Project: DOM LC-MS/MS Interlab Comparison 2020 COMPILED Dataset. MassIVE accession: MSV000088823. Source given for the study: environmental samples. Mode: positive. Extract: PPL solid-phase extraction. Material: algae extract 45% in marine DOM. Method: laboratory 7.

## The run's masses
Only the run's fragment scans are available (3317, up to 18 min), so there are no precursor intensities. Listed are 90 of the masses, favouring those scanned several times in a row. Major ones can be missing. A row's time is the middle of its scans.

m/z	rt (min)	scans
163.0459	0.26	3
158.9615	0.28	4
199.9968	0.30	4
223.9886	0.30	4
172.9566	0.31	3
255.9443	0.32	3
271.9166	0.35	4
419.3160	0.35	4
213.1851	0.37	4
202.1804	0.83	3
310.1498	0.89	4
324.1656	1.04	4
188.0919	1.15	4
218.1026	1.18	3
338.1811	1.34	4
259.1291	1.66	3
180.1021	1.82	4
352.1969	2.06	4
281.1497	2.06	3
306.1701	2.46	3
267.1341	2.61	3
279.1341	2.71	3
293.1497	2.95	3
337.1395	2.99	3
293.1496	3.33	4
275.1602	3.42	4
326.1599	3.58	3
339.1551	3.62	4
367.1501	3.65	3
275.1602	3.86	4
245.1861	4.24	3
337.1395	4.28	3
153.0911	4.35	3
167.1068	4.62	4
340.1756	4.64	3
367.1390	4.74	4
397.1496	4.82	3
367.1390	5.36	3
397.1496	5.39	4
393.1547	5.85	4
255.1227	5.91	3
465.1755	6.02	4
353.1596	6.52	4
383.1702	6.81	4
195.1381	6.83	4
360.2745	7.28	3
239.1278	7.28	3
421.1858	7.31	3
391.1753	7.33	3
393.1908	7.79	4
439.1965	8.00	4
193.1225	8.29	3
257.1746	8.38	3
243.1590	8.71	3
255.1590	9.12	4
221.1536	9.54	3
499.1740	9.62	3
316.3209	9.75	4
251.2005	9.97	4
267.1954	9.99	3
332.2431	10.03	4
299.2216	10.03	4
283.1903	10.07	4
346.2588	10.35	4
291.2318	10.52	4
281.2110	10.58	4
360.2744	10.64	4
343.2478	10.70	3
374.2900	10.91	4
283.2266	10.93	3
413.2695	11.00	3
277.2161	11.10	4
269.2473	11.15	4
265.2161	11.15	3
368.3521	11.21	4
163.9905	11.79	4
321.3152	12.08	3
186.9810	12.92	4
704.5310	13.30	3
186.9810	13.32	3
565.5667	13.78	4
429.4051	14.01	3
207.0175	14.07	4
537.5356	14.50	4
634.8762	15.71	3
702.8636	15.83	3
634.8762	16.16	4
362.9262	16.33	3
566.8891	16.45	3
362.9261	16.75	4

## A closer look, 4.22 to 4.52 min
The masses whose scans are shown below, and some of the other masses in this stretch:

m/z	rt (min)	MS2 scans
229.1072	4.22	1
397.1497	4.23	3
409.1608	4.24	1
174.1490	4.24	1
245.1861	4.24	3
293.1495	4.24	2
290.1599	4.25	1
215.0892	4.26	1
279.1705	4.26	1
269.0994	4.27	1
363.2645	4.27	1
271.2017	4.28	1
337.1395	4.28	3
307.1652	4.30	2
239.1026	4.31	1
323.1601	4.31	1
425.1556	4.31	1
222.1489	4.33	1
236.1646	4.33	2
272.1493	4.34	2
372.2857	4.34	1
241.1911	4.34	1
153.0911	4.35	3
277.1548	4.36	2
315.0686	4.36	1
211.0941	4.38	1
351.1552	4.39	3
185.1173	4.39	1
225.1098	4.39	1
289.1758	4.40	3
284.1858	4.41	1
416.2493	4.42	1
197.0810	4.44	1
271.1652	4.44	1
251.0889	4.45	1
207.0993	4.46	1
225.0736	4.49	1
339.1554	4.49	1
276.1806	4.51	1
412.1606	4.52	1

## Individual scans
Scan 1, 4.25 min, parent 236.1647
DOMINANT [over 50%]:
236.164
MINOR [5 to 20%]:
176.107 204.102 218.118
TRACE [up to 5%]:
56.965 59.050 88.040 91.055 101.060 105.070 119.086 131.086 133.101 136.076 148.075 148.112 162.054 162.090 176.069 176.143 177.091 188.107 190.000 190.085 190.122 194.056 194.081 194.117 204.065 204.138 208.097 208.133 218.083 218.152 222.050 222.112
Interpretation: Ion C14H22NO2+, likely [M+H]+ of C14H21NO2; structure open.

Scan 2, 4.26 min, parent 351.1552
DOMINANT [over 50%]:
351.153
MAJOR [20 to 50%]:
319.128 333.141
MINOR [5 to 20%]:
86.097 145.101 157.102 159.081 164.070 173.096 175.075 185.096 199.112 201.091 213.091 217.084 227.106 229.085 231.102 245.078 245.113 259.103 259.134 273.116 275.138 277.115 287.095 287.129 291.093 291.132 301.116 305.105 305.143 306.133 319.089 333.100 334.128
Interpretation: Fragments with one fitting formula: 157.102 C12H13+, 86.097 C5H12N+.

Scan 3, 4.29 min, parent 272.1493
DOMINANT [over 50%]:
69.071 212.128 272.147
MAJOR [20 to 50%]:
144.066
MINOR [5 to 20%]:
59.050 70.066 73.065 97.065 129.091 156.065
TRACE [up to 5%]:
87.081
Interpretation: Losses from the precursor: C2H4O2 to 212.128, C8H13NO5 to 69.071. Fragments with one fitting formula: 156.065 C7H10NO3+, 144.066 C6H10NO3+, 129.091 C7H13O2+, 97.065 C6H9O+, 73.065 C4H9O+.

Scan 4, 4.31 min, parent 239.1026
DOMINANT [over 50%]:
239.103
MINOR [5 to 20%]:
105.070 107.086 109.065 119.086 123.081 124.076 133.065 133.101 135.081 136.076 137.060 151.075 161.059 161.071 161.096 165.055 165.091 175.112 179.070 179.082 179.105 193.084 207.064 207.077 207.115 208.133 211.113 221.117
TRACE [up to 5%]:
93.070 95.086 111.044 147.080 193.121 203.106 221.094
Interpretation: Ion C11H15N2O4+, likely [M+H]+ of C11H14N2O4; structure open.
Ranked candidates for C11H14N2O4 [M+H]+:
3-[5-(3-methoxy-3-oxopropyl)pyrazin-2-yl]propanoic acid, COC(=O)CCc1cnc(CCC(=O)O)cn1, p=26%
something else, p=74%
Fragment ions:
93.070 C7H9+
95.086 C7H11+
105.070 C8H9+
107.086 C8H11+
109.065 C7H9O+
111.044 C6H7O2+
119.086 C9H11+
123.081 C8H11O+
124.076 C7H10NO+
133.065 C9H9O+
133.101 C10H13+
135.081 C9H11O+
136.076 C8H10NO+
137.060 C8H9O2+
147.080 C10H11O+ (loss of CH4N2O3)
151.075 C9H11O2+ (loss of C2H4N2O2)
161.059 C10H9O2+ (loss of CH6N2O2)
161.071 C9H9N2O+ (loss of C2H6O3)
165.055 C9H9O3+ (loss of C2H6N2O)
165.091 C10H13O2+ (loss of CH2N2O2)
179.070 C10H11O3+ (loss of CH4N2O)
179.082 C9H11N2O2+ (loss of C2H4O2)
207.077 C10H11N2O3+ (loss of CH4O)
239.103 C11H15N2O4+ (precursor)

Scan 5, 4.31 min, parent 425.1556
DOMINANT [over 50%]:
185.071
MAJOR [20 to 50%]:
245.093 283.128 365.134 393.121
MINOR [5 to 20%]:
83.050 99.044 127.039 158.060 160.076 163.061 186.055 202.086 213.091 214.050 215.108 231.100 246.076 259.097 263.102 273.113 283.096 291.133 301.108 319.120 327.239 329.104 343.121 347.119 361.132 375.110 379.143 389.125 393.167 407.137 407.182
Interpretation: Losses from the precursor: C6H12O6 to 245.093. Fragments with one fitting formula: 163.061 C6H11O5+, 127.039 C6H7O3+, 99.044 C5H7O2+, 83.050 C5H7O+. Candidate ion formulas, none certain: C20H29N2O4S2+, score 0.10.

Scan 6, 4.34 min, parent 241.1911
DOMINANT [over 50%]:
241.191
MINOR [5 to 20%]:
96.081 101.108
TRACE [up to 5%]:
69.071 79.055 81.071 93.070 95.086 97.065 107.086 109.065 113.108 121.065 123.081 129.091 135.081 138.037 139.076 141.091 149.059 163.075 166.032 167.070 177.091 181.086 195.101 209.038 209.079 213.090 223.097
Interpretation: Ion C13H25N2O2+, likely [M+H]+ of C13H24N2O2; structure open.
Fragment ions:
69.071 C5H9+
79.055 C6H7+
81.071 C6H9+
93.070 C7H9+
95.086 C7H11+
96.081 C6H10N+
97.065 C6H9O+
101.108 C5H13N2+
107.086 C8H11+
109.065 C7H9O+
113.108 C6H13N2+
121.065 C8H9O+
123.081 C8H11O+
129.091 C7H13O2+
139.076 C8H11O2+
141.091 C8H13O2+
241.191 C13H25N2O2+ (precursor)

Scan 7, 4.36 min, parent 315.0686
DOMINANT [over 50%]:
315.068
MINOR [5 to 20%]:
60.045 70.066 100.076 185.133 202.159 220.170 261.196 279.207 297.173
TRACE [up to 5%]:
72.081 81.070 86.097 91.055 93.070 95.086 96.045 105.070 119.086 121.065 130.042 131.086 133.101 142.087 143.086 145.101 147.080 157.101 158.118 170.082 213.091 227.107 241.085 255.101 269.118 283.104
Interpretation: Fragments with one fitting formula: 147.080 C10H11O+, 145.101 C11H13+, 143.086 C11H11+, 131.086 C10H11+, 121.065 C8H9O+, 119.086 C9H11+, 105.070 C8H9+, 100.076 C5H10NO+, 96.045 C5H6NO+, 95.086 C7H11+, 93.070 C7H9+, 91.055 C7H7+, 86.097 C5H12N+, 81.070 C6H9+, 72.081 C4H10N+.

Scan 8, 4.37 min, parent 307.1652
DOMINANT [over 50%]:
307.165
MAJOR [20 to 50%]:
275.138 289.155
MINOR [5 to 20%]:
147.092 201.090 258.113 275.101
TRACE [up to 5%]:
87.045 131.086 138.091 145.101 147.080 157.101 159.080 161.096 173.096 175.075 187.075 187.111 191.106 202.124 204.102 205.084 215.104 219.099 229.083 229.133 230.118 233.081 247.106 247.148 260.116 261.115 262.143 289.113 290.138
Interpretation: Ion formula probably C16H23N2O4+.
Fragment ions:
87.045 C4H7O2+
131.086 C10H11+
138.091 C8H12NO+
145.101 C11H13+
147.080 C10H11O+
147.092 C9H11N2+
157.101 C12H13+
159.080 C11H11O+
161.096 C11H13O+
173.096 C12H13O+
175.075 C11H11O2+
187.075 C12H11O2+
187.111 C13H15O+
202.124 C13H16NO+
204.102 C12H14NO2+
215.104 C9H15N2O4+ (loss of C7H8)
229.133 C14H17N2O+ (loss of C2H6O3)
230.118 C14H16NO2+ (loss of C2H7NO2)
233.081 C13H13O4+ (loss of C3H10N2)
258.113 C15H16NO3+
289.155 C16H21N2O3+ (loss of H2O)
307.165 C16H23N2O4+ (precursor)

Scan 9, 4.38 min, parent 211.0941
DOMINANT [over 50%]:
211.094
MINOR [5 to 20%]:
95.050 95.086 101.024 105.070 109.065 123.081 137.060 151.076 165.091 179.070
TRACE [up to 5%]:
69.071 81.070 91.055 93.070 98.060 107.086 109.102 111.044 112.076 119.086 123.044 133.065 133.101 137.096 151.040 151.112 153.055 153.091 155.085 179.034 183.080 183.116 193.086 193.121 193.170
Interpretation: Ion formula probably C9H16NaO4+. Another ion of the same compound would help confirm this.
Fragment ions:
69.071 C5H9+
81.070 C6H9+
91.055 C7H7+
93.070 C7H9+
95.050 C6H7O+
95.086 C7H11+
101.024 C4H5O3+
105.070 C8H9+
107.086 C8H11+
109.065 C7H9O+
109.102 C8H13+
111.044 C6H7O2+
119.086 C9H11+
123.044 C7H7O2+
123.081 C8H11O+
133.065 C9H9O+
137.060 C8H9O2+
137.096 C9H13O+
151.076 C9H11O2+
153.091 C9H13O2+
211.094 C9H16NaO4+ (precursor)

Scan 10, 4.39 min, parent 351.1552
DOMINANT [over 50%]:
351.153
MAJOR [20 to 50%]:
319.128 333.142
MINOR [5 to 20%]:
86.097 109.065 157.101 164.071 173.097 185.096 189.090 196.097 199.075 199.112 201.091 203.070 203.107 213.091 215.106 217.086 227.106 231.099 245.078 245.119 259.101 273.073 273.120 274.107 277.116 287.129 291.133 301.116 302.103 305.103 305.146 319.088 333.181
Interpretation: Fragments with one fitting formula: 157.101 C12H13+, 109.065 C7H9O+, 86.097 C5H12N+.

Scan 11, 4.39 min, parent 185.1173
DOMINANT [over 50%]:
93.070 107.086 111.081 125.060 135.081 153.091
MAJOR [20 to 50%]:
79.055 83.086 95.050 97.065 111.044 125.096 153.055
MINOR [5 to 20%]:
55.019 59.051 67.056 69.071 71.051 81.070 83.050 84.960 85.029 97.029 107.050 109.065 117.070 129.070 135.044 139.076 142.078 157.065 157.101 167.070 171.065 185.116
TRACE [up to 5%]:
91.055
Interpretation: Tentatively the lipid FA 9:2;O methyl ester (C10H16O3, [M+H]+).
Fragment ions:
79.055 C6H7+
81.070 C6H9+
83.050 C5H7O+
83.086 C6H11+
85.029 C4H5O2+
91.055 C7H7+
93.070 C7H9+ (loss of C3H8O3)
95.050 C6H7O+ (loss of C4H10O2)
97.029 C5H5O2+ (loss of C5H12O)
97.065 C6H9O+ (loss of C4H8O2)
107.050 C7H7O+
107.086 C8H11+ (loss of C2H6O3)
109.065 C7H9O+ (loss of C3H8O2)
111.044 C6H7O2+ (loss of C4H10O)
111.081 C7H11O+ (loss of C3H6O2)
117.070 C9H9+
125.060 C7H9O2+ (loss of C3H8O)
125.096 C8H13O+ (loss of C2H4O2)
135.081 C9H11O+
139.076 C8H11O2+ (loss of C2H6O)
153.091 C9H13O2+ (loss of CH4O)
185.116 C10H17O3+ (precursor)

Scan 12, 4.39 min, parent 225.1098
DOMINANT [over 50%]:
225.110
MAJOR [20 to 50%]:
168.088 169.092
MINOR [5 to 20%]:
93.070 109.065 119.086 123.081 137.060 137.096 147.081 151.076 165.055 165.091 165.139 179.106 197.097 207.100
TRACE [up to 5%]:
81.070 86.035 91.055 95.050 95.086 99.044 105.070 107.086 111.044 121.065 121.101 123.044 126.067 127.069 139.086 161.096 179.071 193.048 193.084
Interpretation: Ion formula probably C10H18NaO4+. Another ion of the same compound would help confirm this.

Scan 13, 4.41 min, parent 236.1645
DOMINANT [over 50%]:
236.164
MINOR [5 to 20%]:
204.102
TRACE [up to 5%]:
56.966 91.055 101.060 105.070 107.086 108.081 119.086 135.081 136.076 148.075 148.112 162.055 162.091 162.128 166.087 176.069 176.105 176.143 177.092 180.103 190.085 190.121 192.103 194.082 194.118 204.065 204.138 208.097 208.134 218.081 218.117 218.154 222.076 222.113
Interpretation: Ion C14H22NO2+, likely [M+H]+ of C14H21NO2; structure open.

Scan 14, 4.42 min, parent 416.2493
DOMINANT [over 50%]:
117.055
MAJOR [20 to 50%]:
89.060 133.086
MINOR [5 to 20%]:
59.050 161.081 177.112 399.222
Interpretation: [M+NH4]+ of C17H34O10, probably COC(=O)COCCOCCOCCOCCOCCOCCOCCO. Likely class: Carboxylic acids and derivatives.
Ranked candidates for C17H34O10 [M+NH4]+:
COC(=O)COCCOCCOCCOCCOCCOCCOCCO, p=70%
O=C(O)CCOCCOCCOCCOCCOCCOCCOCCO, p=4%
something else, p=26%
Fragment ions:
59.050 C3H7O+
89.060 C4H9O2+ from *CCOCCO
117.055 C5H9O3+
133.086 C6H13O3+ from *CCOCCOCCO
161.081 C7H13O4+
177.112 C8H17O4+ from *CCOCCOCCOCCO

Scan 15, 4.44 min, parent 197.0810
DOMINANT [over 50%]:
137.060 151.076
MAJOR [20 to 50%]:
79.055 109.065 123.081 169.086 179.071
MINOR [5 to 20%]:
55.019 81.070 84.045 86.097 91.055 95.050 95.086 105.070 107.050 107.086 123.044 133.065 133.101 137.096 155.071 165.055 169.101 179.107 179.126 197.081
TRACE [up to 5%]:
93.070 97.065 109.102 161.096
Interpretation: Losses from the precursor: CO to 169.086, CH2O2 to 151.076, C2H4O2 to 137.060, C2H2O3 to 123.081. Fragments with one fitting formula: 155.071 C8H11O3+, 137.096 C9H13O+, 123.081 C8H11O+, 123.044 C7H7O2+, 109.065 C7H9O+, 107.086 C8H11+, 107.050 C7H7O+, 105.070 C8H9+, 95.086 C7H11+, 95.050 C6H7O+, 91.055 C7H7+, 81.070 C6H9+, 79.055 C6H7+.

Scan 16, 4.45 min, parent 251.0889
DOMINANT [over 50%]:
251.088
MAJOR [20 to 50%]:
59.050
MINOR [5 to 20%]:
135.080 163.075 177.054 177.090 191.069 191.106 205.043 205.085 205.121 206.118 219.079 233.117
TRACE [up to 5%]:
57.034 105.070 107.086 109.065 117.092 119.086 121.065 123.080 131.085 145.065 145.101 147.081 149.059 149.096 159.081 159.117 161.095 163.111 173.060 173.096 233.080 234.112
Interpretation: Losses from the precursor: CH2O2 to 205.085, C2H4O2 to 191.069. Fragments with one fitting formula: 135.080 C9H11O+, 123.080 C8H11O+, 121.065 C8H9O+, 119.086 C9H11+, 117.092 C6H13O2+, 107.086 C8H11+, 105.070 C8H9+.

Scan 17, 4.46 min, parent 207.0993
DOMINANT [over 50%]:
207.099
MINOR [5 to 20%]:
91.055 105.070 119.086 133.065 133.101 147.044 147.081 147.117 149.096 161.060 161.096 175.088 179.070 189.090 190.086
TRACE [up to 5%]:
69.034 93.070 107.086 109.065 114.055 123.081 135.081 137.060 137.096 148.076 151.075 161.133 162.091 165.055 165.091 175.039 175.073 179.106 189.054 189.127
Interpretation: Appears at about the same time as scan 11, and the two masses fit one molecule, C10H16O3, as [M+H]+ there and [M+Na]+ here. So this ion is probably C10H16NaO3+.
Fragment ions:
69.034 C4H5O+
91.055 C7H7+
93.070 C7H9+
105.070 C8H9+
107.086 C8H11+
109.065 C7H9O+ (loss of C3H7NaO2)
119.086 C9H11+
123.081 C8H11O+ (loss of C2H5NaO2)
133.065 C9H9O+
133.101 C10H13+
135.081 C9H11O+
137.060 C8H9O2+
137.096 C9H13O+ (loss of CH3NaO2)
147.081 C10H11O+
149.096 C10H13O+
151.075 C9H11O2+
165.091 C10H13O2+
175.073 C9H12NaO2+ (loss of CH4O)
207.099 C10H16NaO3+ (precursor)

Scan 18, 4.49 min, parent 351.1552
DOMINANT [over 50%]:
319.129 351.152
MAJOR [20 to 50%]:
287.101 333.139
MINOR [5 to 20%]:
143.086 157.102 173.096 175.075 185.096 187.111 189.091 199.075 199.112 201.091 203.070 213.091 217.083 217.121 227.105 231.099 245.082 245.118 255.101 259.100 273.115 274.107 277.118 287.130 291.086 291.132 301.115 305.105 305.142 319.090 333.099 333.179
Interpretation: Losses from the precursor: CH4O to 319.129. Candidate ion formulas, none certain: C17H23N2O6+, score 0.65. If C17H23N2O6+: assigned ions: 319.129 C16H19N2O5+, 291.086 C15H15O6+, 277.118 C14H17N2O4+, 274.107 C15H16NO4+, 255.101 C16H15O3+, 245.118 C15H17O3+, 245.082 C14H13O4+, 231.099 C9H15N2O5+, 217.083 C8H13N2O5+, 213.091 C14H13O2+, 201.091 C13H13O2+, 199.112 C14H15O+, 199.075 C13H11O2+, 189.091 C12H13O2+, 185.096 C13H13O+, 175.075 C11H11O2+, 173.096 C12H13O+, 157.102 C12H13+, 143.086 C11H11+.

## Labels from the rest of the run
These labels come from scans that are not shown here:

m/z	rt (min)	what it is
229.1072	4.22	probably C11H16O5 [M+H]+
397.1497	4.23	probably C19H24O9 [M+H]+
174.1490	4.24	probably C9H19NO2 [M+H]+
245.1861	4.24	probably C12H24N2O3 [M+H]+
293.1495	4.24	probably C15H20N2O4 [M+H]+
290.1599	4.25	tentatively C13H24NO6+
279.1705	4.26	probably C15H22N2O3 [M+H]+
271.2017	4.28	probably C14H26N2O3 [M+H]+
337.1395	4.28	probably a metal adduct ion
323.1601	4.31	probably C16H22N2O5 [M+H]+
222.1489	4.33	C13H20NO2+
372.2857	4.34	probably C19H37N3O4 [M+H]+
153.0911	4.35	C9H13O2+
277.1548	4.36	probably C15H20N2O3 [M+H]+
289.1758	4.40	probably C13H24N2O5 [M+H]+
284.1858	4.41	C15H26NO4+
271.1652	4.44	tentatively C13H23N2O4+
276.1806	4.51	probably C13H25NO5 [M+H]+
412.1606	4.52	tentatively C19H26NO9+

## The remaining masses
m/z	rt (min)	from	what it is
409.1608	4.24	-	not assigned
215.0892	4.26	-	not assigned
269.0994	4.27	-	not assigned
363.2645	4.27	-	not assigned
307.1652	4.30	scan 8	tentatively C16H23N2O4+
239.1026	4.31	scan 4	probably C11H14N2O4 [M+H]+
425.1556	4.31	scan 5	not assigned
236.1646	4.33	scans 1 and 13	probably C14H21NO2 [M+H]+
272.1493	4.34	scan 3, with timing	probably [M+H-NH3]+ of the molecule that gives 289.1758 (C13H24N2O5)
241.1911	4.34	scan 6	probably C13H24N2O2 [M+H]+
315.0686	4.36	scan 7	not assigned
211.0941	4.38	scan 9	tentatively C9H16NaO4+
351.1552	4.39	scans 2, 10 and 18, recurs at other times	not assigned (perhaps background, or a peak's tail)
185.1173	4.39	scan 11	tentatively FA 9:2;O methyl ester, C10H16O3 [M+H]+
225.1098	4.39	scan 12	tentatively C10H18NaO4+
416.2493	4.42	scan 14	likely COC(=O)COCCOCCOCCOCCOCCOCCOCCO, C17H34O10 [M+NH4]+, usually a lab contaminant
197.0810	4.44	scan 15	not assigned
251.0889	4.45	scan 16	not assigned
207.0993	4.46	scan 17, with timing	probably [M+Na]+ of the molecule that gives 185.1173 (tentatively FA 9:2;O methyl ester)
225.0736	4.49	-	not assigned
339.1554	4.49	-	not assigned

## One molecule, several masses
- At 4.39 min, 2 masses probably come from one molecule, tentatively FA 9:2;O methyl ester (C10H16O3): 185.1173 [M+H]+ and 207.0993 [M+Na]+.
- At 4.40 min, 2 masses probably come from one molecule, C13H24N2O5: 289.1758 [M+H]+ and 272.1493 [M+H-NH3]+.